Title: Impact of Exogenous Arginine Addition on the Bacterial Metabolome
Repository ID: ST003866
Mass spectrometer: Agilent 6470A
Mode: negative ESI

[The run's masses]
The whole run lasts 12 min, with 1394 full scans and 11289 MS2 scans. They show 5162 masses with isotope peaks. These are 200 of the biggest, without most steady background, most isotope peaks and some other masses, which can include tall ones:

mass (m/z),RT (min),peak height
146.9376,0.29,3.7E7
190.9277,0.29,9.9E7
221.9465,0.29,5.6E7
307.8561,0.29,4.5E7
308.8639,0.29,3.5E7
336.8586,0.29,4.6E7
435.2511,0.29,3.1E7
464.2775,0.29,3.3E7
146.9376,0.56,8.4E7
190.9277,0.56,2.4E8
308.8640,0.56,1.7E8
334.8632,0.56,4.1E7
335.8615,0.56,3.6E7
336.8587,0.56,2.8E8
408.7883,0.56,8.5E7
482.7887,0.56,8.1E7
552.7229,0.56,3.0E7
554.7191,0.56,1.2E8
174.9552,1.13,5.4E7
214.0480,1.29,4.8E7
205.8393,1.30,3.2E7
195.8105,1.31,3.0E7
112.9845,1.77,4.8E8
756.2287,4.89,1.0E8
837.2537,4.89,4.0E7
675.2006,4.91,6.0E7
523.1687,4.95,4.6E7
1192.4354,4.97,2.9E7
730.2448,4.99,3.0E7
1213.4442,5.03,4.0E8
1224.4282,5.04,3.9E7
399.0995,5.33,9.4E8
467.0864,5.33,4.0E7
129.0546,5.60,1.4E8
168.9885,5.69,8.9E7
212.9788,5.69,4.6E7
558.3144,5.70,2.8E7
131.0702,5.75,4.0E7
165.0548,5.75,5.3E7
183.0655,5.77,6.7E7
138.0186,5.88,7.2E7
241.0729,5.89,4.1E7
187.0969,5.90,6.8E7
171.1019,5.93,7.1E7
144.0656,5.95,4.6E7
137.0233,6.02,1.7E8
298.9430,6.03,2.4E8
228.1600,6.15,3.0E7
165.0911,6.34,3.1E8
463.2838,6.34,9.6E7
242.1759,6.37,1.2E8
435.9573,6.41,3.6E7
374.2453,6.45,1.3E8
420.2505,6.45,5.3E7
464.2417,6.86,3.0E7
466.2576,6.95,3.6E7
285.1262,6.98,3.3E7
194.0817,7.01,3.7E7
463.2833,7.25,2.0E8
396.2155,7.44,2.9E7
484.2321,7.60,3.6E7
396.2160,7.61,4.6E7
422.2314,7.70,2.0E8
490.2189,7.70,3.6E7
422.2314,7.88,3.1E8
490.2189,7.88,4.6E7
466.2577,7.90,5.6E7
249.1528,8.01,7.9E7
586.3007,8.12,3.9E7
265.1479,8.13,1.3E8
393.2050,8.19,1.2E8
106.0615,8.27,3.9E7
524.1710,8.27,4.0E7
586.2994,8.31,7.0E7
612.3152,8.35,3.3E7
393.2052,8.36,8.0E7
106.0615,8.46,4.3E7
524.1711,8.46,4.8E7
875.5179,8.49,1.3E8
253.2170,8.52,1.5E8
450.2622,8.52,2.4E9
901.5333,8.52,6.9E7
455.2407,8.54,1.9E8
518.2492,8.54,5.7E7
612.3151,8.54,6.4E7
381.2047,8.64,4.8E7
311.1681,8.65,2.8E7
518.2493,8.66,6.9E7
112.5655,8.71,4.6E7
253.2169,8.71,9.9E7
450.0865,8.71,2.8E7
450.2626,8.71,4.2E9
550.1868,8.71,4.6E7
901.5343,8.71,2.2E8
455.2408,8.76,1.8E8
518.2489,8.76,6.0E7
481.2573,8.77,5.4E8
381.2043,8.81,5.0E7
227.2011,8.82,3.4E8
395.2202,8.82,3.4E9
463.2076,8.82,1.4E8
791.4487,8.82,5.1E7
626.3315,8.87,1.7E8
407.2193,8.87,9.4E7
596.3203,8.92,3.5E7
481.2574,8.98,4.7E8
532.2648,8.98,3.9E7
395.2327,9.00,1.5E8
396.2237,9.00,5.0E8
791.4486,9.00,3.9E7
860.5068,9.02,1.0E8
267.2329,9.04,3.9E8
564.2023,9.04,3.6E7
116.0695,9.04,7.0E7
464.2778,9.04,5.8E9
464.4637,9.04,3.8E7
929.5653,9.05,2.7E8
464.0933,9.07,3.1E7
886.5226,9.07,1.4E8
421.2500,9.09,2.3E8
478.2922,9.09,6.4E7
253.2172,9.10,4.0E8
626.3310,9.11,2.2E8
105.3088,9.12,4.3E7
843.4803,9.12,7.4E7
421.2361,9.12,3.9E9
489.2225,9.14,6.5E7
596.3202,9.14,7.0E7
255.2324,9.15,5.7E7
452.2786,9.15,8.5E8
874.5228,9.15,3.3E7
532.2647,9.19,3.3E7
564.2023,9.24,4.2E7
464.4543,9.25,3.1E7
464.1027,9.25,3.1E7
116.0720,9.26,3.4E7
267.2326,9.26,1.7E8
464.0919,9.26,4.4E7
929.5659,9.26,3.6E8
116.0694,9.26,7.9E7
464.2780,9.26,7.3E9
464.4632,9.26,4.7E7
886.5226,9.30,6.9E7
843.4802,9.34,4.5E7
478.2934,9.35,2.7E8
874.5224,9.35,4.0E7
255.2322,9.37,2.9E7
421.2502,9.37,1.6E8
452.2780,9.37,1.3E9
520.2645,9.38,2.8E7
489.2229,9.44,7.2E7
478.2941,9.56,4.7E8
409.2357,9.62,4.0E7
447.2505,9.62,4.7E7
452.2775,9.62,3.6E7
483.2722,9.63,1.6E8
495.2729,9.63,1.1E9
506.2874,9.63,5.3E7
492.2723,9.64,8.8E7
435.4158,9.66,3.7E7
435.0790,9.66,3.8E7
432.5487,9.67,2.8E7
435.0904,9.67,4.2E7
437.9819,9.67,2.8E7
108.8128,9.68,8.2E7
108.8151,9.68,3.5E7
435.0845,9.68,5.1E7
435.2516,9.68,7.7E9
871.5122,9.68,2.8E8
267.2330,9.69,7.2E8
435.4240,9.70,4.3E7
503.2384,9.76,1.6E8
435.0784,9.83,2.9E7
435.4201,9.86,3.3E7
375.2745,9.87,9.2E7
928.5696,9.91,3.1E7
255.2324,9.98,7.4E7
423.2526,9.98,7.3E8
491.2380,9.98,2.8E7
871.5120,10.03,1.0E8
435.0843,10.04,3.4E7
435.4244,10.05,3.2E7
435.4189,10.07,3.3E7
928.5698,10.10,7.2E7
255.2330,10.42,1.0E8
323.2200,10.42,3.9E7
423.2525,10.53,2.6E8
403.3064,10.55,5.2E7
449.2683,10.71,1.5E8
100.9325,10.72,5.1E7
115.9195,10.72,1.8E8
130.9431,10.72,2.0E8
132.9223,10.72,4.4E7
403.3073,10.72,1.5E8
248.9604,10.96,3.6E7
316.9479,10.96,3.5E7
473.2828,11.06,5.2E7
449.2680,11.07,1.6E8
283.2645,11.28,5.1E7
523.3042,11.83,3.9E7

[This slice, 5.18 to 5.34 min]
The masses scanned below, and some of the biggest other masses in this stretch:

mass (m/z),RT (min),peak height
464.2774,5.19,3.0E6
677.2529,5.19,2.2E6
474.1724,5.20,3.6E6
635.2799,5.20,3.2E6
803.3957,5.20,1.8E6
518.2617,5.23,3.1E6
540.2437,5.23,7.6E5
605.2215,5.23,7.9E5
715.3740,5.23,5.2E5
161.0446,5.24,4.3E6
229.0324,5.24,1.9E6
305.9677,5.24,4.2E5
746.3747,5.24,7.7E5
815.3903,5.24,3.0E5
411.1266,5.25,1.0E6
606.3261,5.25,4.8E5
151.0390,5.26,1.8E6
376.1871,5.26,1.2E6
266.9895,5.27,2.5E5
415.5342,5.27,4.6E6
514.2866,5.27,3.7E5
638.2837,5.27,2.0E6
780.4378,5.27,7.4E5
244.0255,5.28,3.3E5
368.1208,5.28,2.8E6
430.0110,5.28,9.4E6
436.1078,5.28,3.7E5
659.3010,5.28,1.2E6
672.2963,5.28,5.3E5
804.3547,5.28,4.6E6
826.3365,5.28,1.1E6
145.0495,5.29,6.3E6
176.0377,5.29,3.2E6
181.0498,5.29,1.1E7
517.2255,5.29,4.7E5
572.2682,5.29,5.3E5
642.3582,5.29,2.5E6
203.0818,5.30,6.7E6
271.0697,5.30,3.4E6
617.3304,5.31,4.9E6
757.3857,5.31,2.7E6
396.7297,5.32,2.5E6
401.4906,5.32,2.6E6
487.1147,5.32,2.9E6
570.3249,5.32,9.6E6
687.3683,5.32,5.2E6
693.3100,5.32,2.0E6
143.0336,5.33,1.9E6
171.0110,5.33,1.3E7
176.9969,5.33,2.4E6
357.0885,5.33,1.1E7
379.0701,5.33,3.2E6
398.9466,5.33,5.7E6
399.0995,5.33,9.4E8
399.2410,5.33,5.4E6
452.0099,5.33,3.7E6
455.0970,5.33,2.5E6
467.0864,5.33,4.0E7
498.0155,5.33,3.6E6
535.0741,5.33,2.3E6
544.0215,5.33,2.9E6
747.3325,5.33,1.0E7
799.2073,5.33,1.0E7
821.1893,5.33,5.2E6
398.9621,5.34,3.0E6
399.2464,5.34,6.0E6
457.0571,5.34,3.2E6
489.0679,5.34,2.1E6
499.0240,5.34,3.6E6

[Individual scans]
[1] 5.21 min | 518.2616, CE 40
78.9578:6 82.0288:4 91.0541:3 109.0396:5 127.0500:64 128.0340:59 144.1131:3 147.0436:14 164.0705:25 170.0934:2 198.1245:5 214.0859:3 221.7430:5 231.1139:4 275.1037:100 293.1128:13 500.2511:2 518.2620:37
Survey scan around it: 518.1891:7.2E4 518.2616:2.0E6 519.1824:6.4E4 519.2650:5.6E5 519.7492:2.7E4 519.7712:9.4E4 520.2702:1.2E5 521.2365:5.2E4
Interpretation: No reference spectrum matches. Formula: undetermined.

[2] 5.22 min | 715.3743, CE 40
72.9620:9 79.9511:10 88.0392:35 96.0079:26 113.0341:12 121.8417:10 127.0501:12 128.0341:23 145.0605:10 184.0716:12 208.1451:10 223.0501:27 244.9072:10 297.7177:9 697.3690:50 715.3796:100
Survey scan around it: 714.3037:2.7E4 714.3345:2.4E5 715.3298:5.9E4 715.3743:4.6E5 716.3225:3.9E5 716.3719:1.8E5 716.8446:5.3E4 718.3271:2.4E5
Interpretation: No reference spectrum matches. Formula: undetermined.

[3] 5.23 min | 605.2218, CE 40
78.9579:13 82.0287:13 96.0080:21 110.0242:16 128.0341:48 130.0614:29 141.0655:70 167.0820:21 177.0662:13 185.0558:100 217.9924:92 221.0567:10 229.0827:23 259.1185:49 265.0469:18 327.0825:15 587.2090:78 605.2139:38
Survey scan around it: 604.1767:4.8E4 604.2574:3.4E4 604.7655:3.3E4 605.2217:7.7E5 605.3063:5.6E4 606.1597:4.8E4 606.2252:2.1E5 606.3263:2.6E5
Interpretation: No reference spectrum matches. Formula: undetermined. Precursor loses H2O to 587.2090.

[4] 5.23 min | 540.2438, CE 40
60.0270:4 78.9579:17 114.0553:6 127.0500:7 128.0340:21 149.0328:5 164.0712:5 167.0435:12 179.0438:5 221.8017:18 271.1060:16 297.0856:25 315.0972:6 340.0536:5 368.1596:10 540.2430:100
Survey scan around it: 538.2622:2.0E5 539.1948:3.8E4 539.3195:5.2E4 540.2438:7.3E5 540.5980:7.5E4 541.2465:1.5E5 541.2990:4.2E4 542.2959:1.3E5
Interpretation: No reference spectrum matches. Formula: undetermined.

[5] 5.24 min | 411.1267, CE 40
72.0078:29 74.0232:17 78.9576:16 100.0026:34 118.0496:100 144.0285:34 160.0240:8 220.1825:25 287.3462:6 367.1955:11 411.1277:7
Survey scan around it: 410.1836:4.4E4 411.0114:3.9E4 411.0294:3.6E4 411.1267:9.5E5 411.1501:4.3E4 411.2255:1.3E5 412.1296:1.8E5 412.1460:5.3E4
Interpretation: [M-H]- of C15H20N6O8, probably N6-Threonylcarbamoyladenosine, CC(O)C(NC(=O)Nc1ncnc2c1ncn2C1OC(CO)C(O)C1O)C(=O)O.
Structure candidates for C15H20N6O8 [M-H]-, most likely first: 0.84 N6-Threonylcarbamoyladenosine, CC(O)C(NC(=O)Nc1ncnc2c1ncn2C1OC(CO)C(O)C1O)C(=O)O; 0.16 other

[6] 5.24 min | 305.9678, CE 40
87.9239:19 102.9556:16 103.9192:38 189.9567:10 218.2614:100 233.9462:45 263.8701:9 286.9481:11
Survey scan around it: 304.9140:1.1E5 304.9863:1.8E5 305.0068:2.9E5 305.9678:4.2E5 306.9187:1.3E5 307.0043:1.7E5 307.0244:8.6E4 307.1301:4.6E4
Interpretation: Likely inorganic or metal-containing ion. A better scan would help confirm this.

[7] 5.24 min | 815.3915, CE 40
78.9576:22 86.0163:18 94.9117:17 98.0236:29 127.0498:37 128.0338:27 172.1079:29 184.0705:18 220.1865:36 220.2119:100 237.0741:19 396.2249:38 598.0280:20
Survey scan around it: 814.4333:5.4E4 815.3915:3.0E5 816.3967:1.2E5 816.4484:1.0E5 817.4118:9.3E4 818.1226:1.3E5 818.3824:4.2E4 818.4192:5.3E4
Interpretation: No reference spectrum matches. Formula: undetermined.

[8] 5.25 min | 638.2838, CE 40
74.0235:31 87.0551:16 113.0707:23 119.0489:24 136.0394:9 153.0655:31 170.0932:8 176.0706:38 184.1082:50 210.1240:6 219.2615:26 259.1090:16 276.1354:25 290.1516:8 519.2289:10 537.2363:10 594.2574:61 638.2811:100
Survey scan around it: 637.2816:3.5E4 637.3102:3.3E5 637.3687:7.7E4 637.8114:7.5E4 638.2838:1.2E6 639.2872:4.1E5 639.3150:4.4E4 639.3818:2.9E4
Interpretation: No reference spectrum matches. Formula: undetermined.

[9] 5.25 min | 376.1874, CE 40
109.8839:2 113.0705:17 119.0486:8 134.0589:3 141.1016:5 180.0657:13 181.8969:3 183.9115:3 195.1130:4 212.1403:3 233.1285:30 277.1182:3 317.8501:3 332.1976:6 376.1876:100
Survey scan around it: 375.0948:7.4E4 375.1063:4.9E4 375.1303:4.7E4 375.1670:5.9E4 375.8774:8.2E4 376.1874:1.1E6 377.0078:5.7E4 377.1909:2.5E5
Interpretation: Tentatively Val-Pro-Tyr, CC(C)C(N)C(=O)N1CCCC1C(=O)NC(Cc1ccc(O)cc1)C(=O)O or a related isomer (C19H27N3O5, [M-H]-).

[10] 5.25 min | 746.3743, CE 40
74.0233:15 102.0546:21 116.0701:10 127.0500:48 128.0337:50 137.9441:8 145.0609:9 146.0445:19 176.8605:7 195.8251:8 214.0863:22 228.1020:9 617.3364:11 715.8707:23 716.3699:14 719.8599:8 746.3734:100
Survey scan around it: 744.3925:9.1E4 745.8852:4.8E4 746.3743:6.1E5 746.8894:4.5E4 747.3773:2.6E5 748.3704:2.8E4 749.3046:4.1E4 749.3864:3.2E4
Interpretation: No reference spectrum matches. Formula: undetermined.

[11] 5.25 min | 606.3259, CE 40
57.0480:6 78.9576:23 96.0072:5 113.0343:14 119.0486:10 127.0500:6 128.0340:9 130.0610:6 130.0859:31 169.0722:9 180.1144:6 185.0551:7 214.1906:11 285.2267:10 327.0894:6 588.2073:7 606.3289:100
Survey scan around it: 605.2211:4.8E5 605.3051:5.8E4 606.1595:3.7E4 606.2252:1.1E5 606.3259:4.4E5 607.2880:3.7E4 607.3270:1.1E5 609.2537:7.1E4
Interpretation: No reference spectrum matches. Formula: undetermined.

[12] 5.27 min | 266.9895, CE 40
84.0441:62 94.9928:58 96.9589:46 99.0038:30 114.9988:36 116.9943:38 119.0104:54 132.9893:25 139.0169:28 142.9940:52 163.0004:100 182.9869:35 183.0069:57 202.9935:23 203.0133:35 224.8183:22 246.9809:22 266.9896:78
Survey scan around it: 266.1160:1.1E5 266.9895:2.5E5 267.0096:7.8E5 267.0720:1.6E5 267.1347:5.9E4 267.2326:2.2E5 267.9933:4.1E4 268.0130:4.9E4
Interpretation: Composition C7H2F7O3-; not identified further. Another ion of the same compound would help confirm this. The spectrum may be mixed.

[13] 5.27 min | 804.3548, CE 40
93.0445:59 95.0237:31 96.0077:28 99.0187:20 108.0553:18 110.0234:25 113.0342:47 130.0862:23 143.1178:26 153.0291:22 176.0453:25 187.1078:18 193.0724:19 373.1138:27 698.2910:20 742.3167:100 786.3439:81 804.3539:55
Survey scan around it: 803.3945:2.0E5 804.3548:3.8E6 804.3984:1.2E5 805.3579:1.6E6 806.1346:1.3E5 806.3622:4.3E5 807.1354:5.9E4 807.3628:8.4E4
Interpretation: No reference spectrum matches. Formula: undetermined. Precursor loses H2O to 786.3439.

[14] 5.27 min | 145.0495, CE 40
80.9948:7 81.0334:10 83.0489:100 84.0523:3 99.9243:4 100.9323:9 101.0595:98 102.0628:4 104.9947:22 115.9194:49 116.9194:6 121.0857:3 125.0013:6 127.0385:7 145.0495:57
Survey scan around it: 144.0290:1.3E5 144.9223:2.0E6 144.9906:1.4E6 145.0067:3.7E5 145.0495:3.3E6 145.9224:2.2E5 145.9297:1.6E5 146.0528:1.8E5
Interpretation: Composition C6H9O4-; not identified further. A better scan would help confirm this. The spectrum may be mixed.

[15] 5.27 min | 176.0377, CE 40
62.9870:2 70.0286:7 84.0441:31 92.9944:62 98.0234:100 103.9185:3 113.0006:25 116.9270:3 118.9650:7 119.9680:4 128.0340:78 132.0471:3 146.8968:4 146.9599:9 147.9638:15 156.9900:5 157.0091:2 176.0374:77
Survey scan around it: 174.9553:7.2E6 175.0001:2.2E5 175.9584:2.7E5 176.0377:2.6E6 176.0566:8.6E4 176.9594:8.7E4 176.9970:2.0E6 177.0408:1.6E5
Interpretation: Tentative composition C6H10NO3S-. This spectrum alone may not be enough to confirm it.
Structure candidates for C6H11NO3S [M-H]-, most likely first: 0.47 N-formyl-l-methionine, CSCCC(NC=O)C(=O)O; 0.53 other

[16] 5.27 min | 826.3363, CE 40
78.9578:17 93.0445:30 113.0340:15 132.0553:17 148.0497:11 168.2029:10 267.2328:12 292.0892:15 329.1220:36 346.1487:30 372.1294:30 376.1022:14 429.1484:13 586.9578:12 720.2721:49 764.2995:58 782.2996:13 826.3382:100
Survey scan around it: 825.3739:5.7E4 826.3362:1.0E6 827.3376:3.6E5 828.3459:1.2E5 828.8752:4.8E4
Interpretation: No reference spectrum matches. Formula: undetermined.

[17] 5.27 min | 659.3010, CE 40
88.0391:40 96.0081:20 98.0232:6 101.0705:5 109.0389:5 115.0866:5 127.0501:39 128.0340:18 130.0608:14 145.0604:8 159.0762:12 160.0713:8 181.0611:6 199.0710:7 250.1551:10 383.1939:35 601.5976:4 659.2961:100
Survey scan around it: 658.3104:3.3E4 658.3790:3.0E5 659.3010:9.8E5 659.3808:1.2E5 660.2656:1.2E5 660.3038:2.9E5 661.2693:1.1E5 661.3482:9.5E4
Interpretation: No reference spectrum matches. Formula: undetermined.

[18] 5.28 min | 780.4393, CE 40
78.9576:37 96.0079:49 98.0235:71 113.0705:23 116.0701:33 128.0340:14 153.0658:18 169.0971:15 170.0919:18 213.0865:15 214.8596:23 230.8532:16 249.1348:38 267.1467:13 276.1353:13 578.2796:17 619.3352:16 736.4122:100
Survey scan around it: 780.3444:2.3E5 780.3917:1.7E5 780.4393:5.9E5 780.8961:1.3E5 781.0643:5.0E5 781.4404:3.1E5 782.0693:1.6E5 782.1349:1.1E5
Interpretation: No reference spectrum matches. Formula: undetermined. The spectrum may be mixed.

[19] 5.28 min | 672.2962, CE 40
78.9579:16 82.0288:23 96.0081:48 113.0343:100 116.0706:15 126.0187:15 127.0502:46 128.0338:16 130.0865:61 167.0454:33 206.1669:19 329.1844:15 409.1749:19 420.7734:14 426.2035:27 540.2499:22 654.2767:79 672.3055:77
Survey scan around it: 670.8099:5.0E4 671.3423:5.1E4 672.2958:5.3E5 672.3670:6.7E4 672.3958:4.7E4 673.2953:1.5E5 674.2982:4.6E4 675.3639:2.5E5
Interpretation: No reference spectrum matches. Formula: undetermined. Precursor loses C5H8O4 to 540.2499.

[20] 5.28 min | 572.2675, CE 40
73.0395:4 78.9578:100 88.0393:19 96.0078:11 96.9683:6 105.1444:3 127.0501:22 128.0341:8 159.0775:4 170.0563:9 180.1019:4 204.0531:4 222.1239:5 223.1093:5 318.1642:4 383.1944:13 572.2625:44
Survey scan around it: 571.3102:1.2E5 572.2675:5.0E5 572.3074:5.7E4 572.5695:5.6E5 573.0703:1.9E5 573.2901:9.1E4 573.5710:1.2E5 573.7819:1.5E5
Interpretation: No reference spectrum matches. Formula: undetermined. The spectrum may be mixed.

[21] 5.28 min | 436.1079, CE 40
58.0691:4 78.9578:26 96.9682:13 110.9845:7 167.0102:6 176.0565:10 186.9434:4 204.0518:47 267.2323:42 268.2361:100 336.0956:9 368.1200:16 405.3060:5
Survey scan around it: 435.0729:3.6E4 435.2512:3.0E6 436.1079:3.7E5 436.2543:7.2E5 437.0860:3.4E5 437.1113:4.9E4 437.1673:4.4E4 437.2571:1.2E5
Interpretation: Tentative composition C15H19N5NaO9-. Another ion of the same compound would help confirm this. Much of the strong signal is not assigned to this ion. The spectrum may be mixed.

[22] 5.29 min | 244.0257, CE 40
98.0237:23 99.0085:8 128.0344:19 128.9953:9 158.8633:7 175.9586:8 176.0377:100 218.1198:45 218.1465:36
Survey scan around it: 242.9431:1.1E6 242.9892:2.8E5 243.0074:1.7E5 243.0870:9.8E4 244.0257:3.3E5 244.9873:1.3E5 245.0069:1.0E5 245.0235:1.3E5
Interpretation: Tentatively N-formyl-l-methionine, CSCCC(NC=O)C(=O)O (C6H11NO3S, [M-H+HCOONa]-). Another ion of the same compound would help confirm this.

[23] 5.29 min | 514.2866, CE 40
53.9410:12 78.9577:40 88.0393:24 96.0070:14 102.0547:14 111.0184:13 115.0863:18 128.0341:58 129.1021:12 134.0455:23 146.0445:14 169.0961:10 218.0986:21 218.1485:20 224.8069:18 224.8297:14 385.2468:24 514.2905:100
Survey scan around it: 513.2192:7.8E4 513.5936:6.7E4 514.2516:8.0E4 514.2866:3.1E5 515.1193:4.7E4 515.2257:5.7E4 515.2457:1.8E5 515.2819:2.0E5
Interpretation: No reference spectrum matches. Formula: undetermined.

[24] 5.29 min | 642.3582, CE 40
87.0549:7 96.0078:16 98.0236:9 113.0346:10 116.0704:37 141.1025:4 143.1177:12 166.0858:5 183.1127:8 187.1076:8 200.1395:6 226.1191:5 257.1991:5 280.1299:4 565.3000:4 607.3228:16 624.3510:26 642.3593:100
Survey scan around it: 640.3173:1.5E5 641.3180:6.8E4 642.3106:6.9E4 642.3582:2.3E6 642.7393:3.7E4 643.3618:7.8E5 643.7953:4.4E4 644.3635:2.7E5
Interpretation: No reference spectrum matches. Formula: undetermined.

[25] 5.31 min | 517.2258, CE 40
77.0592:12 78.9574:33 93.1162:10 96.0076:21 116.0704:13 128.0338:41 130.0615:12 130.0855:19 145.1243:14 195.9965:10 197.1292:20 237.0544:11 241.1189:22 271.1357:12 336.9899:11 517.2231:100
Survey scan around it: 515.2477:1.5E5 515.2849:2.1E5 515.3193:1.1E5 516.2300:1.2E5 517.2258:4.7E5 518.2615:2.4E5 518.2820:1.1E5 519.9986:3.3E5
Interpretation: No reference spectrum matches. Formula: undetermined.

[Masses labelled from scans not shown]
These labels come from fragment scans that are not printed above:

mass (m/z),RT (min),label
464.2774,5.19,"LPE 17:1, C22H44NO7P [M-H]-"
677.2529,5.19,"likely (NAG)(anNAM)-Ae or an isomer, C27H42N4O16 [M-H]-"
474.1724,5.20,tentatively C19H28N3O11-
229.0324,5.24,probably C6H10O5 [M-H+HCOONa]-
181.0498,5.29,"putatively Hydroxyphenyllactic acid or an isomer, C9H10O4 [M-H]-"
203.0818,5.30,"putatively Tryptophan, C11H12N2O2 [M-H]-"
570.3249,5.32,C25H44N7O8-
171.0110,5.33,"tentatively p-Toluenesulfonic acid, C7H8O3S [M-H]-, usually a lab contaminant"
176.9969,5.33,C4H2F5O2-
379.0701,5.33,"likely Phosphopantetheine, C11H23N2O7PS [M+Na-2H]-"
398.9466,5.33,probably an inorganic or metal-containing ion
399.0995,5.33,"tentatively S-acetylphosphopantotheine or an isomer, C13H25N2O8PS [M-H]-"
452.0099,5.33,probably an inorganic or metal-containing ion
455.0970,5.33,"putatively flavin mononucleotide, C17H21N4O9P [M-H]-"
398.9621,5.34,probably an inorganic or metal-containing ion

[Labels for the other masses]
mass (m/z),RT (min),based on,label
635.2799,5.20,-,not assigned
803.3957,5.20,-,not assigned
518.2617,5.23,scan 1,not assigned
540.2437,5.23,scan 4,not assigned
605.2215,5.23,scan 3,not assigned
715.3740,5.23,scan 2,not assigned
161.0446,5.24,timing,probably [M-H]- of the molecule that gives 229.0324 (C6H10O5)
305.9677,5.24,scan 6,probably an inorganic or metal-containing ion
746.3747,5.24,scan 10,not assigned
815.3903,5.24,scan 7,not assigned
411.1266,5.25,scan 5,"likely N6-Threonylcarbamoyladenosine, C15H20N6O8 [M-H]-"
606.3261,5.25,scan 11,not assigned
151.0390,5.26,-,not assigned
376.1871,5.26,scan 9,"tentatively Val-Pro-Tyr or an isomer, C19H27N3O5 [M-H]-"
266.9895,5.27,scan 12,probably C7H2F7O3- (the spectrum may be mixed)
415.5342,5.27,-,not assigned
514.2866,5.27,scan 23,not assigned
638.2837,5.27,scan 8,not assigned
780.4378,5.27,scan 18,not assigned
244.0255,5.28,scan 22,"tentatively N-formyl-l-methionine, C6H11NO3S [M-H+HCOONa]-"
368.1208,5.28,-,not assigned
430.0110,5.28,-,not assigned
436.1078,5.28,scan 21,tentatively C15H19N5NaO9- (the spectrum may be mixed)
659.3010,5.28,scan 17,not assigned
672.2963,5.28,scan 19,not assigned
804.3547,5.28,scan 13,not assigned
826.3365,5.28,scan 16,not assigned
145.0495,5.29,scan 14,probably C6H9O4- (the spectrum may be mixed)
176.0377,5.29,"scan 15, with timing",probably [M-H]- of the molecule that gives 244.0255 (tentatively N-formyl-l-methionine)
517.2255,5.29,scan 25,not assigned
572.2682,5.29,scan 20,not assigned
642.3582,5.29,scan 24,not assigned
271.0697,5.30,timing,probably [M-H+HCOONa]- of the molecule that gives 203.0818 (putatively Tryptophan)
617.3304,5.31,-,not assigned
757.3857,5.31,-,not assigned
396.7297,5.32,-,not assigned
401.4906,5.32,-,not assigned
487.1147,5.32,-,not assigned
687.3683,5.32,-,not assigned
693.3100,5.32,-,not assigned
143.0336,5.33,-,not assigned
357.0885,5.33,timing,probably [M-H]- of the molecule that gives 379.0701 (likely Phosphopantetheine)
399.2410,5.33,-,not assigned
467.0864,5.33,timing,probably [M-H+HCOONa]- of the molecule that gives 399.0995 (tentatively S-acetylphosphopantotheine or an isomer)
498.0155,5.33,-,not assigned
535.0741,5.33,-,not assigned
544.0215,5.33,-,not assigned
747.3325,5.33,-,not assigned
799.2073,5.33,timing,probably [2M-H]- of the molecule that gives 399.0995 (tentatively S-acetylphosphopantotheine or an isomer)
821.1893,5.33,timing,probably [2M+Na-2H]- of the molecule that gives 399.0995 (tentatively S-acetylphosphopantotheine or an isomer)
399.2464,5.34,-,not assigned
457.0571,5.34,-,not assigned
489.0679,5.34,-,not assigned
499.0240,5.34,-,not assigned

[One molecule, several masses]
- At 5.24 min, 2 masses probably come from one molecule, C6H10O5: 229.0324 [M-H+HCOONa]- and 161.0446 [M-H]-.
- At 5.28 min, 2 masses probably come from one molecule, tentatively N-formyl-l-methionine (C6H11NO3S): 244.0255 [M-H+HCOONa]- and 176.0377 [M-H]-.
- At 5.30 min, 2 masses probably come from one molecule, putatively Tryptophan (C11H12N2O2): 203.0818 [M-H]- and 271.0697 [M-H+HCOONa]-.
- At 5.33 min, 2 masses probably come from one molecule, likely Phosphopantetheine (C11H23N2O7PS): 379.0701 [M+Na-2H]- and 357.0885 [M-H]-.
- At 5.33 min, 4 masses probably come from one molecule, tentatively S-acetylphosphopantotheine or an isomer (C13H25N2O8PS): 399.0995 [M-H]-, 467.0864 [M-H+HCOONa]-, 799.2073 [2M-H]- and 821.1893 [2M+Na-2H]-.